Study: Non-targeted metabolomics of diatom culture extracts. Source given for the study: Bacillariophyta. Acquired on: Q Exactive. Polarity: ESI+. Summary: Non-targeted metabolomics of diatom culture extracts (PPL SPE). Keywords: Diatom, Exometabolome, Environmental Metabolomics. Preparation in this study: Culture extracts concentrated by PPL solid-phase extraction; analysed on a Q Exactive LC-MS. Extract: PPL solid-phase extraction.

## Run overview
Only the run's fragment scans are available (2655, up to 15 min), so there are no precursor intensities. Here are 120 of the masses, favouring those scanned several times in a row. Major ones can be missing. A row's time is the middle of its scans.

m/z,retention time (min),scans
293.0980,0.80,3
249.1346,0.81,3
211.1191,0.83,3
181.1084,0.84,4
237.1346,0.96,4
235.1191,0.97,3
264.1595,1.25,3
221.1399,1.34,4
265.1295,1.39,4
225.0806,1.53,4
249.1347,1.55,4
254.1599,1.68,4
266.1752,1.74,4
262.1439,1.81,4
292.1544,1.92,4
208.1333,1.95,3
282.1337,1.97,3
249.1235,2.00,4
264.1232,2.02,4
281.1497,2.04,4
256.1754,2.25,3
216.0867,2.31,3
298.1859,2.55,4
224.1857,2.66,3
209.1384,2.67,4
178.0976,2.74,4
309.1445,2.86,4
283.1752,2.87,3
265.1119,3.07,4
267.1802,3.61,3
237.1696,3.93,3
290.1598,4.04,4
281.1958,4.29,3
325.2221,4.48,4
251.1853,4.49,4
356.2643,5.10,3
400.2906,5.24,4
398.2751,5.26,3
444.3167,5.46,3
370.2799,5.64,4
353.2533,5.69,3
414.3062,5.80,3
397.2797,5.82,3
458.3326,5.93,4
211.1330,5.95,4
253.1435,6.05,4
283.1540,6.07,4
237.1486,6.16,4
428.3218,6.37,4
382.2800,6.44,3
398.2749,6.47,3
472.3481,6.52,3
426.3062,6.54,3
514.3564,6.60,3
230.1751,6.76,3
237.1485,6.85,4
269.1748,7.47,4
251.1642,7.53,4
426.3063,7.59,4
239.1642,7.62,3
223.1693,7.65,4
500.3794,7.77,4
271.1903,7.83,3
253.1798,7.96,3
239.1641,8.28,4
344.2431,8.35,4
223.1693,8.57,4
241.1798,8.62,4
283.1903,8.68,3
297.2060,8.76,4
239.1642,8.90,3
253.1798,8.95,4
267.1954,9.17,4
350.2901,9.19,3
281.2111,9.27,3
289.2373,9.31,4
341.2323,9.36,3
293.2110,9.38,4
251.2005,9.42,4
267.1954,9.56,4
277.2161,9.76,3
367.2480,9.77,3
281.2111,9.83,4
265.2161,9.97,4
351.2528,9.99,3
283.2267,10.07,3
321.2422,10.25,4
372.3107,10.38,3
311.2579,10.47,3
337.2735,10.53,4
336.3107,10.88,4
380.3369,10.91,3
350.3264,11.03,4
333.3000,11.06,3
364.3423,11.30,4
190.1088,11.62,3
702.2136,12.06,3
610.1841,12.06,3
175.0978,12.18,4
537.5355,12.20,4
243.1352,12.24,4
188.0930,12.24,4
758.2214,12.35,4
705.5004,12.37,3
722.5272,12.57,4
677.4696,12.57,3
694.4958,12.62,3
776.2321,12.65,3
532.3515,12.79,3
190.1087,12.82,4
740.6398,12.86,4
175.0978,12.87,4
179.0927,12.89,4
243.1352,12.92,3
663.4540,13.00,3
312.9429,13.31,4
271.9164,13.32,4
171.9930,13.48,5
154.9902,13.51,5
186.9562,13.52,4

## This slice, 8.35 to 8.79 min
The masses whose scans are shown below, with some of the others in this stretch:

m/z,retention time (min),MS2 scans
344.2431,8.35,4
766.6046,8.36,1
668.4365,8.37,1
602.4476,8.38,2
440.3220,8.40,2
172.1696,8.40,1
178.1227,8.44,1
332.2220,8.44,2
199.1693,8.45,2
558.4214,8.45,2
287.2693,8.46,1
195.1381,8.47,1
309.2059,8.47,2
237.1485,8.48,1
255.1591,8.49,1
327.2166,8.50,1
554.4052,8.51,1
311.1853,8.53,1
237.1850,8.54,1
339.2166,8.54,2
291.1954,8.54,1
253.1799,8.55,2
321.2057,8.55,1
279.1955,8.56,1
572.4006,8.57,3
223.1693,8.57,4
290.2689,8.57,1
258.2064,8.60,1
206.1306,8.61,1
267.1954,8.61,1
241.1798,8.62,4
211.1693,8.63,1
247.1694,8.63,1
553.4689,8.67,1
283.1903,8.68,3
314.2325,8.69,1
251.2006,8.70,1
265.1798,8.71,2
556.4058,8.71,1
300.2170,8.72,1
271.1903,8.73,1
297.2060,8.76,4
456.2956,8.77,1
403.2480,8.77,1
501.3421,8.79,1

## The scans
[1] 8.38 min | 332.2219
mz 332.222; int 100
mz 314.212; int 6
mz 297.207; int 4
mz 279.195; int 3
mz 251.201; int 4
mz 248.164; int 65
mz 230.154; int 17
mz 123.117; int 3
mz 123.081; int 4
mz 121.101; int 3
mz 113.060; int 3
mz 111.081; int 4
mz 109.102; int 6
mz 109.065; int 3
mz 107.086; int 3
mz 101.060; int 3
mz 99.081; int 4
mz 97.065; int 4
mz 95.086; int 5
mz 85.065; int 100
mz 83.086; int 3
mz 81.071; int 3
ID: The ion is C20H30NO3+.
Peak assignments: m/z 85.065 C5H9O+; m/z 95.086 C7H11+; m/z 109.102 C8H13+; m/z 230.154 C15H20NO+ (C5H10O2 lost); m/z 248.164 C15H22NO2+ (C5H8O lost); m/z 314.212 C20H28NO2+ (H2O lost); m/z 332.222 precursor

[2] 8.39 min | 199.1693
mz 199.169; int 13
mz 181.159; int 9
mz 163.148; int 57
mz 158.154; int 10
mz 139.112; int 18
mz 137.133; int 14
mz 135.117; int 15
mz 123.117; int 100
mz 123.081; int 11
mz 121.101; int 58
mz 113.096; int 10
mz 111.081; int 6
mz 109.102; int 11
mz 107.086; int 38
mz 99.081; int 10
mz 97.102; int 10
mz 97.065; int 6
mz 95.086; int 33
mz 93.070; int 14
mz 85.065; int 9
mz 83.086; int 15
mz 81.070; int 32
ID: C12H23O2+; most likely C12H22O2 as [M+H]+. No structure assigned.
Peak assignments: m/z 81.070 C6H9+ (C6H14O2 lost); m/z 83.086 C6H11+ (C6H12O2 lost); m/z 85.065 C5H9O+ (C7H14O lost); m/z 93.070 C7H9+; m/z 95.086 C7H11+ (C5H12O2 lost); m/z 97.065 C6H9O+ (C6H14O lost); m/z 97.102 C7H13+ (C5H10O2 lost); m/z 99.081 C6H11O+ (C6H12O lost); m/z 107.086 C8H11+; m/z 109.102 C8H13+ (C4H10O2 lost); m/z 111.081 C7H11O+ (C5H12O lost); m/z 113.096 C7H13O+ (C5H10O lost); m/z 123.117 C9H15+ (C3H8O2 lost); m/z 135.117 C10H15+; m/z 137.133 C10H17+ (C2H6O2 lost); m/z 139.112 C9H15O+ (C3H8O lost); m/z 163.148 C12H19+ (2 H2O lost); m/z 181.159 C12H21O+ (H2O lost); m/z 199.169 precursor

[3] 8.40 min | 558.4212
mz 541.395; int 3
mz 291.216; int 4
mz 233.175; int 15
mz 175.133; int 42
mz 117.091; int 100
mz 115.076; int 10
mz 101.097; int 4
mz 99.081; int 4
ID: [M+NH4]+ of C27H56O10; best candidate, uncertain: PPG (9), CC(O)COC(C)COC(C)COC(C)COC(C)COC(C)COC(C)COC(C)COC(C)CO. Class: Organooxygen compounds.
Peak assignments: m/z 99.081 C6H11O+; m/z 101.097 C6H13O+; m/z 115.076 C6H11O2+; m/z 117.091 C6H13O2+; m/z 175.133 C9H19O3+; m/z 233.175 C12H25O4+
Structure candidates for C27H56O10 [M+NH4]+, most likely first: PPG (9), CC(O)COC(C)COC(C)COC(C)COC(C)COC(C)COC(C)COC(C)COC(C)CO (67%); something else (33%)

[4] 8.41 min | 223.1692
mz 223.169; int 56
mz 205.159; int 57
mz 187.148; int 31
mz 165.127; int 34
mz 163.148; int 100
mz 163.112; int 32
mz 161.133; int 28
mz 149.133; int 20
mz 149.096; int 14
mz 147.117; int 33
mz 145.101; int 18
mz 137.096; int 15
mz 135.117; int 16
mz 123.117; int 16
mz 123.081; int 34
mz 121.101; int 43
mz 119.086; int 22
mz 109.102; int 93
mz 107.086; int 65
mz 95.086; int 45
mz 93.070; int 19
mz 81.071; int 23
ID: The ion is C14H23O2+.
Peak assignments: m/z 81.071 C6H9+ (C8H14O2 lost); m/z 93.070 C7H9+ (C7H14O2 lost); m/z 95.086 C7H11+ (C7H12O2 lost); m/z 107.086 C8H11+ (C6H12O2 lost); m/z 109.102 C8H13+ (C6H10O2 lost); m/z 119.086 C9H11+ (C5H12O2 lost); m/z 123.117 C9H15+ (C5H8O2 lost); m/z 135.117 C10H15+ (C4H8O2 lost); m/z 137.096 C9H13O+ (C5H10O lost); m/z 145.101 C11H13+; m/z 147.117 C11H15+ (C3H8O2 lost); m/z 149.096 C10H13O+ (C4H10O lost); m/z 149.133 C11H17+ (C3H6O2 lost); m/z 161.133 C12H17+ (C2H6O2 lost); m/z 163.112 C11H15O+ (C3H8O lost); m/z 163.148 C12H19+ (C2H4O2 lost); m/z 165.127 C11H17O+ (C3H6O lost); m/z 187.148 C14H19+ (2 H2O lost); m/z 205.159 C14H21O+ (H2O lost); m/z 223.169 precursor

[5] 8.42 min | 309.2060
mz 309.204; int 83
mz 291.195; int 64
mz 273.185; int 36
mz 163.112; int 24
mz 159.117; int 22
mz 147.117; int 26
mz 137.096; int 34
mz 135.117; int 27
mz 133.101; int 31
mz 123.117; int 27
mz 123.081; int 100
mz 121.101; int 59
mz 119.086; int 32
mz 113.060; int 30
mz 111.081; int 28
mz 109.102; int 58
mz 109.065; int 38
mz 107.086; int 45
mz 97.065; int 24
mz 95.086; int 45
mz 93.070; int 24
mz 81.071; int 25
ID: Losses from the precursor: H2O to 291.195, 2 H2O to 273.185. Small ions: 163.112 C11H15O+, 159.117 C12H15+, 147.117 C11H15+, 137.096 C9H13O+, 135.117 C10H15+, 133.101 C10H13+, 123.117 C9H15+, 119.086 C9H11+, 113.060 C6H9O2+, 111.081 C7H11O+, 109.102 C8H13+, 109.065 C7H9O+, 107.086 C8H11+, 97.065 C6H9O+, 95.086 C7H11+, 93.070 C7H9+, 81.071 C6H9+. Formula: undetermined. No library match.

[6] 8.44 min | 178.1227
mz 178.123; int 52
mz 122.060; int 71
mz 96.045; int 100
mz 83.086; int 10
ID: The ion is C11H16NO+. Possibly formed in the source.
Peak assignments: m/z 83.086 C6H11+ (C5H5NO lost); m/z 96.045 C5H6NO+ (C6H10 lost); m/z 122.060 C7H8NO+ (C4H8 lost); m/z 178.123 precursor

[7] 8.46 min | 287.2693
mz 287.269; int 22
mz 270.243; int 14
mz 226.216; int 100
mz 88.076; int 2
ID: C16H35N2O2+; most likely C16H34N2O2 as [M+H]+. No structure assigned.
Peak assignments: m/z 226.216 C14H28NO+ (C2H7NO lost); m/z 270.243 C16H32NO2+ (NH3 lost); m/z 287.269 precursor
Structure candidates for C16H34N2O2 [M+H]+, most likely first: N-[2-(2-hydroxyethylamino)ethyl]dodecanamide, CCCCCCCCCCCC(=O)NCCNCCO (46%); something else (54%)

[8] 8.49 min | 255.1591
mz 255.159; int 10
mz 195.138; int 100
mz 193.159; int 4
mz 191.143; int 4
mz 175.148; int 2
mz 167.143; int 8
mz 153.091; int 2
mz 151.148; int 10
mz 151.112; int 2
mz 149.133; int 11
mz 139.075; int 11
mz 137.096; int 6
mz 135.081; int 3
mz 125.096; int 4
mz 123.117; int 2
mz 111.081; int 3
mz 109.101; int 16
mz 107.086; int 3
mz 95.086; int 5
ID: The ion is C14H23O4+.
Peak assignments: m/z 95.086 C7H11+ (C7H12O4 lost); m/z 109.101 C8H13+ (C6H10O4 lost); m/z 125.096 C8H13O+ (C6H10O3 lost); m/z 137.096 C9H13O+ (C5H10O3 lost); m/z 139.075 C8H11O2+ (C6H12O2 lost); m/z 149.133 C11H17+ (C3H6O4 lost); m/z 151.148 C11H19+ (C3H4O4 lost); m/z 167.143 C11H19O+ (C3H4O3 lost); m/z 195.138 C12H19O2+ (C2H4O2 lost); m/z 255.159 precursor

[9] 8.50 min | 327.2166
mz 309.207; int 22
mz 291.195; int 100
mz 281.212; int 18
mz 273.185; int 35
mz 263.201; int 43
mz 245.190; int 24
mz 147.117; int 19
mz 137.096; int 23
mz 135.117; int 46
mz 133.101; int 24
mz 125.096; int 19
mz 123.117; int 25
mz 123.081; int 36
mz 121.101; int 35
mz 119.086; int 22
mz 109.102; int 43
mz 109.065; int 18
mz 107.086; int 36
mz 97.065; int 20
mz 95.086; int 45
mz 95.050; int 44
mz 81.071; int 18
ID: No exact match. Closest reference: FA 18:2;O3 ([M+H-H2O]+ 311.2217), shifted by +15.9949 (+O). Ion formula C18H31O5+. The scaffold is a hypothesis.
Peak assignments: m/z 81.071 C6H9+; m/z 95.050 C6H7O+; m/z 95.086 C7H11+; m/z 97.065 C6H9O+; m/z 107.086 C8H11+; m/z 109.065 C7H9O+; m/z 109.102 C8H13+; m/z 119.086 C9H11+; m/z 123.117 C9H15+; m/z 125.096 C8H13O+; m/z 133.101 C10H13+ (C8H18O5 lost); m/z 135.117 C10H15+ (C8H16O5 lost); m/z 137.096 C9H13O+ (C9H18O4 lost); m/z 147.117 C11H15+ (C7H16O5 lost); m/z 245.190 C17H25O+; m/z 273.185 C18H25O2+ (3 H2O lost); m/z 291.195 C18H27O3+ (2 H2O lost); m/z 309.207 C18H29O4+ (H2O lost)

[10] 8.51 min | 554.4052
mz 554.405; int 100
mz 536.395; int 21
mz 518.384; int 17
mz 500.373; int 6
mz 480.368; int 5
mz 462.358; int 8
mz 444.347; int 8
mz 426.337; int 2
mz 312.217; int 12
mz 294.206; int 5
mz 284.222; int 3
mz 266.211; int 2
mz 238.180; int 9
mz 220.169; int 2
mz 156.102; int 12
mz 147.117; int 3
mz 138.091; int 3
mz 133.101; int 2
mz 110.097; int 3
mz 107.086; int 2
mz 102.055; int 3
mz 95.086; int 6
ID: The ion is C31H56NO7+.
Peak assignments: m/z 95.086 C7H11+; m/z 102.055 C4H8NO2+; m/z 107.086 C8H11+; m/z 110.097 C7H12N+; m/z 133.101 C10H13+; m/z 138.091 C8H12NO+; m/z 147.117 C11H15+; m/z 156.102 C8H14NO2+; m/z 220.169 C14H22NO+; m/z 238.180 C14H24NO2+; m/z 266.211 C16H28NO2+; m/z 284.222 C16H30NO3+; m/z 294.206 C17H28NO3+; m/z 312.217 C17H30NO4+; m/z 426.337 C28H44NO2+; m/z 444.347 C28H46NO3+; m/z 462.358 C28H48NO4+ (C3H8O3 lost); m/z 480.368 C28H50NO5+ (C3H6O2 lost); m/z 500.373 C31H50NO4+ (3 H2O lost); m/z 518.384 C31H52NO5+ (2 H2O lost); m/z 536.395 C31H54NO6+ (H2O lost); m/z 554.405 precursor

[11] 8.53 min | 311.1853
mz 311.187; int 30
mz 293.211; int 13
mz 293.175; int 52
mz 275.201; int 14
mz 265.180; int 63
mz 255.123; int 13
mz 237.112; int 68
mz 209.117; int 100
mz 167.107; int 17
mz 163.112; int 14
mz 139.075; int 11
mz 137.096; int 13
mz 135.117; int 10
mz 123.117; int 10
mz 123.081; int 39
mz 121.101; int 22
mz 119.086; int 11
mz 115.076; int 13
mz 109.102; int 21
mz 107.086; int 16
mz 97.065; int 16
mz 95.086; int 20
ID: The ion is C17H27O5+.
Peak assignments: m/z 95.086 C7H11+; m/z 97.065 C6H9O+; m/z 107.086 C8H11+; m/z 109.102 C8H13+; m/z 115.076 C6H11O2+ (C11H16O3 lost); m/z 119.086 C9H11+ (C8H16O5 lost); m/z 123.117 C9H15+ (C8H12O5 lost); m/z 135.117 C10H15+ (C7H12O5 lost); m/z 137.096 C9H13O+ (C8H14O4 lost); m/z 139.075 C8H11O2+ (C9H16O3 lost); m/z 163.112 C11H15O+ (C6H12O4 lost); m/z 167.107 C10H15O2+ (C7H12O3 lost); m/z 209.117 C12H17O3+ (C5H10O2 lost); m/z 237.112 C13H17O4+ (C4H10O lost); m/z 255.123 C13H19O5+ (C4H8 lost); m/z 265.180 C16H25O3+ (CH2O2 lost); m/z 293.175 C17H25O4+ (H2O lost); m/z 311.187 precursor

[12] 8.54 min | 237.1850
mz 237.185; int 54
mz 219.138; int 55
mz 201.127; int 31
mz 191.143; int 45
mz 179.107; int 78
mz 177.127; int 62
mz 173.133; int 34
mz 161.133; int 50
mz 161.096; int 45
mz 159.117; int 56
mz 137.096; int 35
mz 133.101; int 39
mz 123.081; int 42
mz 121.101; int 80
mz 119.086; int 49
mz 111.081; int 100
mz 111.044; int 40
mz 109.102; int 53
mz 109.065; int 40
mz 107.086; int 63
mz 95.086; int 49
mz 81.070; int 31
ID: The ion is C15H25O2+.
Peak assignments: m/z 81.070 C6H9+ (C9H16O2 lost); m/z 95.086 C7H11+ (C8H14O2 lost); m/z 107.086 C8H11+ (C7H14O2 lost); m/z 109.065 C7H9O+ (C8H16O lost); m/z 109.102 C8H13+ (C7H12O2 lost); m/z 111.044 C6H7O2+ (C9H18 lost); m/z 111.081 C7H11O+ (C8H14O lost); m/z 119.086 C9H11+ (C6H14O2 lost); m/z 133.101 C10H13+ (C5H12O2 lost); m/z 137.096 C9H13O+ (C6H12O lost); m/z 159.117 C12H15+; m/z 161.133 C12H17+ (C3H8O2 lost); m/z 173.133 C13H17+; m/z 177.127 C12H17O+ (C3H8O lost); m/z 179.107 C11H15O2+ (C4H10 lost); m/z 191.143 C13H19O+ (C2H6O lost); m/z 237.185 precursor

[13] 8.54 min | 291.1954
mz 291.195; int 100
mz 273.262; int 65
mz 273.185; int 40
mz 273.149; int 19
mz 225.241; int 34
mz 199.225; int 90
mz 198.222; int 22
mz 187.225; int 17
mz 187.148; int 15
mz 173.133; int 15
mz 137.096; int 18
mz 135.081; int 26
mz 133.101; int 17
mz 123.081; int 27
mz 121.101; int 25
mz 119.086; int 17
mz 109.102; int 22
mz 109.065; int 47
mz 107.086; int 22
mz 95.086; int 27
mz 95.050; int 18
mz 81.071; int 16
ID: The ion is C18H27O3+.
Peak assignments: m/z 81.071 C6H9+; m/z 95.050 C6H7O+ (C12H20O2 lost); m/z 95.086 C7H11+ (C11H16O3 lost); m/z 107.086 C8H11+ (C10H16O3 lost); m/z 109.065 C7H9O+ (C11H18O2 lost); m/z 109.102 C8H13+ (C10H14O3 lost); m/z 119.086 C9H11+ (C9H16O3 lost); m/z 133.101 C10H13+ (C8H14O3 lost); m/z 135.081 C9H11O+ (C9H16O2 lost); m/z 137.096 C9H13O+ (C9H14O2 lost); m/z 173.133 C13H17+ (C5H10O3 lost); m/z 187.148 C14H19+ (C4H8O3 lost); m/z 273.185 C18H25O2+ (H2O lost); m/z 291.195 precursor
Structure candidates for C18H26O3 [M+H]+, most likely first: Inocoterone acetate, CCC1=C2CCC3(C)C(OC(C)=O)CCC3C2CCC1=O (16%); COC(=O)C1(C)CCCC2(C)C(C=CC(C)=O)=CCCC12 (8%); something else (76%)

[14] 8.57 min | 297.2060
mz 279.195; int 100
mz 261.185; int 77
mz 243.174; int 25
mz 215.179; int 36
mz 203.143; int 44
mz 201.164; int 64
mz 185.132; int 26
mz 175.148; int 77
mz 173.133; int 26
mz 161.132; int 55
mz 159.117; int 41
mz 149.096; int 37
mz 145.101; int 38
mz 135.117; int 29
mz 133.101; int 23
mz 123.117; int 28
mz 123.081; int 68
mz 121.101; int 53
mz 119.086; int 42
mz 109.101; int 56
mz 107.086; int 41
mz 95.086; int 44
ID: The ion is C17H29O4+.
Peak assignments: m/z 95.086 C7H11+; m/z 107.086 C8H11+ (C9H18O4 lost); m/z 109.101 C8H13+ (C9H16O4 lost); m/z 119.086 C9H11+ (C8H18O4 lost); m/z 123.117 C9H15+ (C8H14O4 lost); m/z 133.101 C10H13+ (C7H16O4 lost); m/z 135.117 C10H15+ (C7H14O4 lost); m/z 145.101 C11H13+; m/z 149.096 C10H13O+ (C7H16O3 lost); m/z 159.117 C12H15+; m/z 161.132 C12H17+ (C5H12O4 lost); m/z 175.148 C13H19+ (C4H10O4 lost); m/z 185.132 C14H17+; m/z 201.164 C15H21+; m/z 203.143 C14H19O+; m/z 215.179 C16H23+; m/z 243.174 C17H23O+ (3 H2O lost); m/z 261.185 C17H25O2+ (2 H2O lost); m/z 279.195 C17H27O3+ (H2O lost)

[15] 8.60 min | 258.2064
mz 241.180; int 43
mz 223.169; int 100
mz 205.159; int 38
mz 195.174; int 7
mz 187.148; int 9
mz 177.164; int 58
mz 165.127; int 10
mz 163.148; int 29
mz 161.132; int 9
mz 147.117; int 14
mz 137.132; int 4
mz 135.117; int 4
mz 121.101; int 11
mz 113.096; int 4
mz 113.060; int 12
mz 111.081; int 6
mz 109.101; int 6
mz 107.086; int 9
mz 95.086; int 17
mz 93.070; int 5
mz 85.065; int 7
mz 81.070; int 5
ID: C14H28NO3+; most likely C14H24O3 as [M+NH4]+. No structure assigned.
Peak assignments: m/z 81.070 C6H9+ (C8H19NO3 lost); m/z 85.065 C5H9O+ (C9H19NO2 lost); m/z 93.070 C7H9+; m/z 95.086 C7H11+ (C7H17NO3 lost); m/z 107.086 C8H11+; m/z 109.101 C8H13+ (C6H15NO3 lost); m/z 111.081 C7H11O+ (C7H17NO2 lost); m/z 113.060 C6H9O2+ (C8H19NO lost); m/z 113.096 C7H13O+ (C7H15NO2 lost); m/z 135.117 C10H15+; m/z 137.132 C10H17+ (C4H11NO3 lost); m/z 147.117 C11H15+; m/z 161.132 C12H17+; m/z 163.148 C12H19+; m/z 165.127 C11H17O+; m/z 177.164 C13H21+; m/z 187.148 C14H19+; m/z 195.174 C13H23O+ (CH5NO2 lost); m/z 205.159 C14H21O+ (2 H2O + NH3 lost); m/z 223.169 C14H23O2+ (H2O + NH3 lost); m/z 241.180 C14H25O3+ (NH3 lost)

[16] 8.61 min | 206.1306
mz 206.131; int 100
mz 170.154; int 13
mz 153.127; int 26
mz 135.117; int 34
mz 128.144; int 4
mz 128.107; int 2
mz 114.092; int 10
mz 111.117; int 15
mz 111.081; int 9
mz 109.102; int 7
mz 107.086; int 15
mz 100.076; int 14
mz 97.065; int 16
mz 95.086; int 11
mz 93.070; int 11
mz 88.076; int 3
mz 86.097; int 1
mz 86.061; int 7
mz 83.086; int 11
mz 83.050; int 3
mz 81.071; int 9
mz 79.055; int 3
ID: Best ion formula, uncertain: C10H21ClNO+.
Peak assignments: m/z 79.055 C6H7+; m/z 81.071 C6H9+; m/z 83.050 C5H7O+; m/z 83.086 C6H11+ (C4H10ClNO lost); m/z 86.061 C4H8NO+ (C6H13Cl lost); m/z 86.097 C5H12N+ (C5H9ClO lost); m/z 88.076 C4H10NO+ (C6H11Cl lost); m/z 93.070 C7H9+; m/z 95.086 C7H11+; m/z 97.065 C6H9O+; m/z 100.076 C5H10NO+ (C5H11Cl lost); m/z 107.086 C8H11+; m/z 109.102 C8H13+; m/z 111.081 C7H11O+; m/z 111.117 C8H15+ (C2H6ClNO lost); m/z 114.092 C6H12NO+ (C4H9Cl lost); m/z 128.107 C7H14NO+ (C3H7Cl lost); m/z 128.144 C8H18N+ (C2H3ClO lost); m/z 170.154 C10H20NO+ (HCl lost); m/z 206.131 precursor

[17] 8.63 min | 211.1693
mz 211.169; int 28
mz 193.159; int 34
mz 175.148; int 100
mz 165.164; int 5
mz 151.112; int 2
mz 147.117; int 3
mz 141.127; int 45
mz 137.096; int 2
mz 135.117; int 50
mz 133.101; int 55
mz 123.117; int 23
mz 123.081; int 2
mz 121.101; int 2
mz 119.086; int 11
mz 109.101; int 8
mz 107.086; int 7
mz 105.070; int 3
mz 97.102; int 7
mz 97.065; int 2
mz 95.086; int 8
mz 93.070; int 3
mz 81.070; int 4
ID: C13H23O2+; most likely C13H22O2 as [M+H]+. No structure assigned.
Peak assignments: m/z 81.070 C6H9+ (C7H14O2 lost); m/z 95.086 C7H11+ (C6H12O2 lost); m/z 97.102 C7H13+ (C6H10O2 lost); m/z 107.086 C8H11+ (C5H12O2 lost); m/z 109.101 C8H13+ (C5H10O2 lost); m/z 123.117 C9H15+ (C4H8O2 lost); m/z 133.101 C10H13+; m/z 135.117 C10H15+ (C3H8O2 lost); m/z 141.127 C9H17O+ (C4H6O lost); m/z 165.164 C12H21+ (CH2O2 lost); m/z 175.148 C13H19+ (2 H2O lost); m/z 193.159 C13H21O+ (H2O lost); m/z 211.169 precursor

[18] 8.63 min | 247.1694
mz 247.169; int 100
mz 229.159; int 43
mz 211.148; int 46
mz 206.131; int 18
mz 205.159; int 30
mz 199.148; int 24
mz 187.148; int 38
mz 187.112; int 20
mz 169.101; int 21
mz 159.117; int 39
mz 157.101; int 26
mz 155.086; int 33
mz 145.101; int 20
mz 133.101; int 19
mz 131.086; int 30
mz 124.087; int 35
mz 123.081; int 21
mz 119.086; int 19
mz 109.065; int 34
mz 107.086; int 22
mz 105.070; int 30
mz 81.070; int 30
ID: The ion is C16H23O2+.
Peak assignments: m/z 81.070 C6H9+ (C10H14O2 lost); m/z 105.070 C8H9+ (C8H14O2 lost); m/z 107.086 C8H11+ (C8H12O2 lost); m/z 109.065 C7H9O+ (C9H14O lost); m/z 119.086 C9H11+ (C7H12O2 lost); m/z 131.086 C10H11+ (C6H12O2 lost); m/z 133.101 C10H13+ (C6H10O2 lost); m/z 145.101 C11H13+ (C5H10O2 lost); m/z 157.101 C12H13+ (C4H10O2 lost); m/z 159.117 C12H15+ (C4H8O2 lost); m/z 169.101 C13H13+; m/z 187.112 C13H15O+ (C3H8O lost); m/z 187.148 C14H19+ (C2H4O2 lost); m/z 199.148 C15H19+ (CH4O2 lost); m/z 205.159 C14H21O+ (C2H2O lost); m/z 206.131 C13H18O2+•; m/z 211.148 C16H19+ (2 H2O lost); m/z 229.159 C16H21O+ (H2O lost); m/z 247.169 precursor

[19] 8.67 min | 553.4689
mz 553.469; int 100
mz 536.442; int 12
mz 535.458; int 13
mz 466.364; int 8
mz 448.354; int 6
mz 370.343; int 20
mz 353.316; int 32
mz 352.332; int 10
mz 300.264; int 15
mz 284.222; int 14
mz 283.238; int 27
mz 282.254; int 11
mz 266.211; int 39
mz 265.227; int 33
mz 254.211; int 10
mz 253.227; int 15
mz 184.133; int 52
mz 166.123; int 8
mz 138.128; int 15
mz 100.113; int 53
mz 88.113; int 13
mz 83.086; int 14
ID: C31H61N4O4+; most likely C31H60N4O4 as [M+H]+. No structure assigned.
Peak assignments: m/z 83.086 C6H11+; m/z 88.113 C5H14N+; m/z 100.113 C6H14N+; m/z 138.128 C9H16N+; m/z 166.123 C10H16NO+; m/z 184.133 C10H18NO2+; m/z 253.227 C15H29N2O+; m/z 254.211 C15H28NO2+; m/z 265.227 C16H29N2O+; m/z 266.211 C16H28NO2+; m/z 282.254 C16H32N3O+; m/z 283.238 C16H31N2O2+; m/z 284.222 C16H30NO3+; m/z 300.264 C16H34N3O2+; m/z 352.332 C21H42N3O+; m/z 353.316 C21H41N2O2+; m/z 370.343 C21H44N3O2+ (C10H17NO2 lost); m/z 466.364 C26H48N3O4+ (C5H13N lost); m/z 535.458 C31H59N4O3+ (H2O lost); m/z 536.442 C31H58N3O4+ (NH3 lost); m/z 553.469 precursor

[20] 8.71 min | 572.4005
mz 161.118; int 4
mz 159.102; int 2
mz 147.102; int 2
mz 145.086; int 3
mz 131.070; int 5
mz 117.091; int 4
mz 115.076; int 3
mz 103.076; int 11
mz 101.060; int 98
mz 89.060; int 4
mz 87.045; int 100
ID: C27H58NO11+; most likely C27H54O11 as [M+NH4]+. No structure assigned.
Peak assignments: m/z 87.045 C4H7O2+; m/z 101.060 C5H9O2+; m/z 103.076 C5H11O2+; m/z 131.070 C6H11O3+

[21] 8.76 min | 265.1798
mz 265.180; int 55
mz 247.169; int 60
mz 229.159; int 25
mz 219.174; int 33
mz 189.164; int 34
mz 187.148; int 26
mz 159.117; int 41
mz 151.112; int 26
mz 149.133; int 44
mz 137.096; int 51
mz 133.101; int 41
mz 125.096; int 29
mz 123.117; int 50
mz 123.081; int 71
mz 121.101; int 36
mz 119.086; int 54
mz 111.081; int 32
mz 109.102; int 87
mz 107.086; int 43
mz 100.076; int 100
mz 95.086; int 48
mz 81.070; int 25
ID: The ion is C16H25O3+.
Peak assignments: m/z 81.070 C6H9+ (C10H16O3 lost); m/z 95.086 C7H11+ (C9H14O3 lost); m/z 107.086 C8H11+ (C8H14O3 lost); m/z 109.102 C8H13+ (C8H12O3 lost); m/z 111.081 C7H11O+ (C9H14O2 lost); m/z 119.086 C9H11+ (C7H14O3 lost); m/z 123.117 C9H15+ (C7H10O3 lost); m/z 125.096 C8H13O+ (C8H12O2 lost); m/z 133.101 C10H13+ (C6H12O3 lost); m/z 137.096 C9H13O+ (C7H12O2 lost); m/z 149.133 C11H17+ (C5H8O3 lost); m/z 151.112 C10H15O+ (C6H10O2 lost); m/z 159.117 C12H15+ (C4H10O3 lost); m/z 187.148 C14H19+ (C2H6O3 lost); m/z 189.164 C14H21+ (C2H4O3 lost); m/z 219.174 C15H23O+ (CH2O2 lost); m/z 229.159 C16H21O+ (2 H2O lost); m/z 247.169 C16H23O2+ (H2O lost); m/z 265.180 precursor

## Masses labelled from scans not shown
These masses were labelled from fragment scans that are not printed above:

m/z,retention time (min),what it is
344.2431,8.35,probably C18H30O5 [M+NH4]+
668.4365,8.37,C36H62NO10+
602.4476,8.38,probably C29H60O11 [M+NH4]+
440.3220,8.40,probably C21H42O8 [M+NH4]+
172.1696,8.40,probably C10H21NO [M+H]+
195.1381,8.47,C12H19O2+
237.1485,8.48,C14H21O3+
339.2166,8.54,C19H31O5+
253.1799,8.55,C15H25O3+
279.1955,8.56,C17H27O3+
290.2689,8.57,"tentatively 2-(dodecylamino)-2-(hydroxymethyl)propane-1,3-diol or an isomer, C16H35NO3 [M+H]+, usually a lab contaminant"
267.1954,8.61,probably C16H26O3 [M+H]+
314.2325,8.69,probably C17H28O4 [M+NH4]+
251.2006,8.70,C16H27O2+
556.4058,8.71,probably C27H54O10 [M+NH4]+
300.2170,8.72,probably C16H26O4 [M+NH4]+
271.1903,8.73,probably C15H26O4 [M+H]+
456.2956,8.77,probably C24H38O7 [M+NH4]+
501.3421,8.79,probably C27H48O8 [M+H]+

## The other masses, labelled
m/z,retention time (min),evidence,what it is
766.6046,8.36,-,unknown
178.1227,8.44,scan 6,C11H16NO+
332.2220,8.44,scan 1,C20H30NO3+
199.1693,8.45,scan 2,probably C12H22O2 [M+H]+
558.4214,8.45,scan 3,"tentatively PPG (9), C27H56O10 [M+NH4]+, usually a lab contaminant"
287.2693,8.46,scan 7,probably C16H34N2O2 [M+H]+
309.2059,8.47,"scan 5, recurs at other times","unknown (perhaps background, or a peak's tail)"
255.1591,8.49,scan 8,C14H23O4+
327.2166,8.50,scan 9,C18H31O5+
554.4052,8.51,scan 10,C31H56NO7+
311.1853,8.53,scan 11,C17H27O5+
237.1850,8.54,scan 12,C15H25O2+
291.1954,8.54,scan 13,C18H27O3+
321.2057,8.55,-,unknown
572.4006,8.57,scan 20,probably C27H54O11 [M+NH4]+
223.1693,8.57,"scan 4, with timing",probably [M+H-H2O]+ of the molecule that gives 258.2064 (C14H24O3)
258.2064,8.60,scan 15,probably C14H24O3 [M+NH4]+
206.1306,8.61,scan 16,tentatively C10H21ClNO+
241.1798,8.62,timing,probably [M+H]+ of the molecule that gives 258.2064 (C14H24O3)
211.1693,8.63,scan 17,probably C13H22O2 [M+H]+
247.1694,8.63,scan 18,C16H23O2+
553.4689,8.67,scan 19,probably C31H60N4O4 [M+H]+
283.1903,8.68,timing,probably [M+H]+ of the molecule that gives 300.2170 (C16H26O4)
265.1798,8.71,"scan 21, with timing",probably [M+H-H2O]+ of the molecule that gives 300.2170 (C16H26O4)
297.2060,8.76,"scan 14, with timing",probably [M+H]+ of the molecule that gives 314.2325 (C17H28O4)
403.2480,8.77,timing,probably [M+H-2H2O]+ of the molecule that gives 456.2956 (C24H38O7)

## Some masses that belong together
- At 8.60 min, 3 masses probably come from one molecule, C14H24O3: 258.2064 [M+NH4]+, 241.1798 [M+H]+ and 223.1693 [M+H-H2O]+.
- At 8.69 min, 2 masses probably come from one molecule, C17H28O4: 314.2325 [M+NH4]+ and 297.2060 [M+H]+.
- At 8.72 min, 3 masses probably come from one molecule, C16H26O4: 300.2170 [M+NH4]+, 283.1903 [M+H]+ and 265.1798 [M+H-H2O]+.
- At 8.77 min, 2 masses probably come from one molecule, C24H38O7: 456.2956 [M+NH4]+ and 403.2480 [M+H-2H2O]+.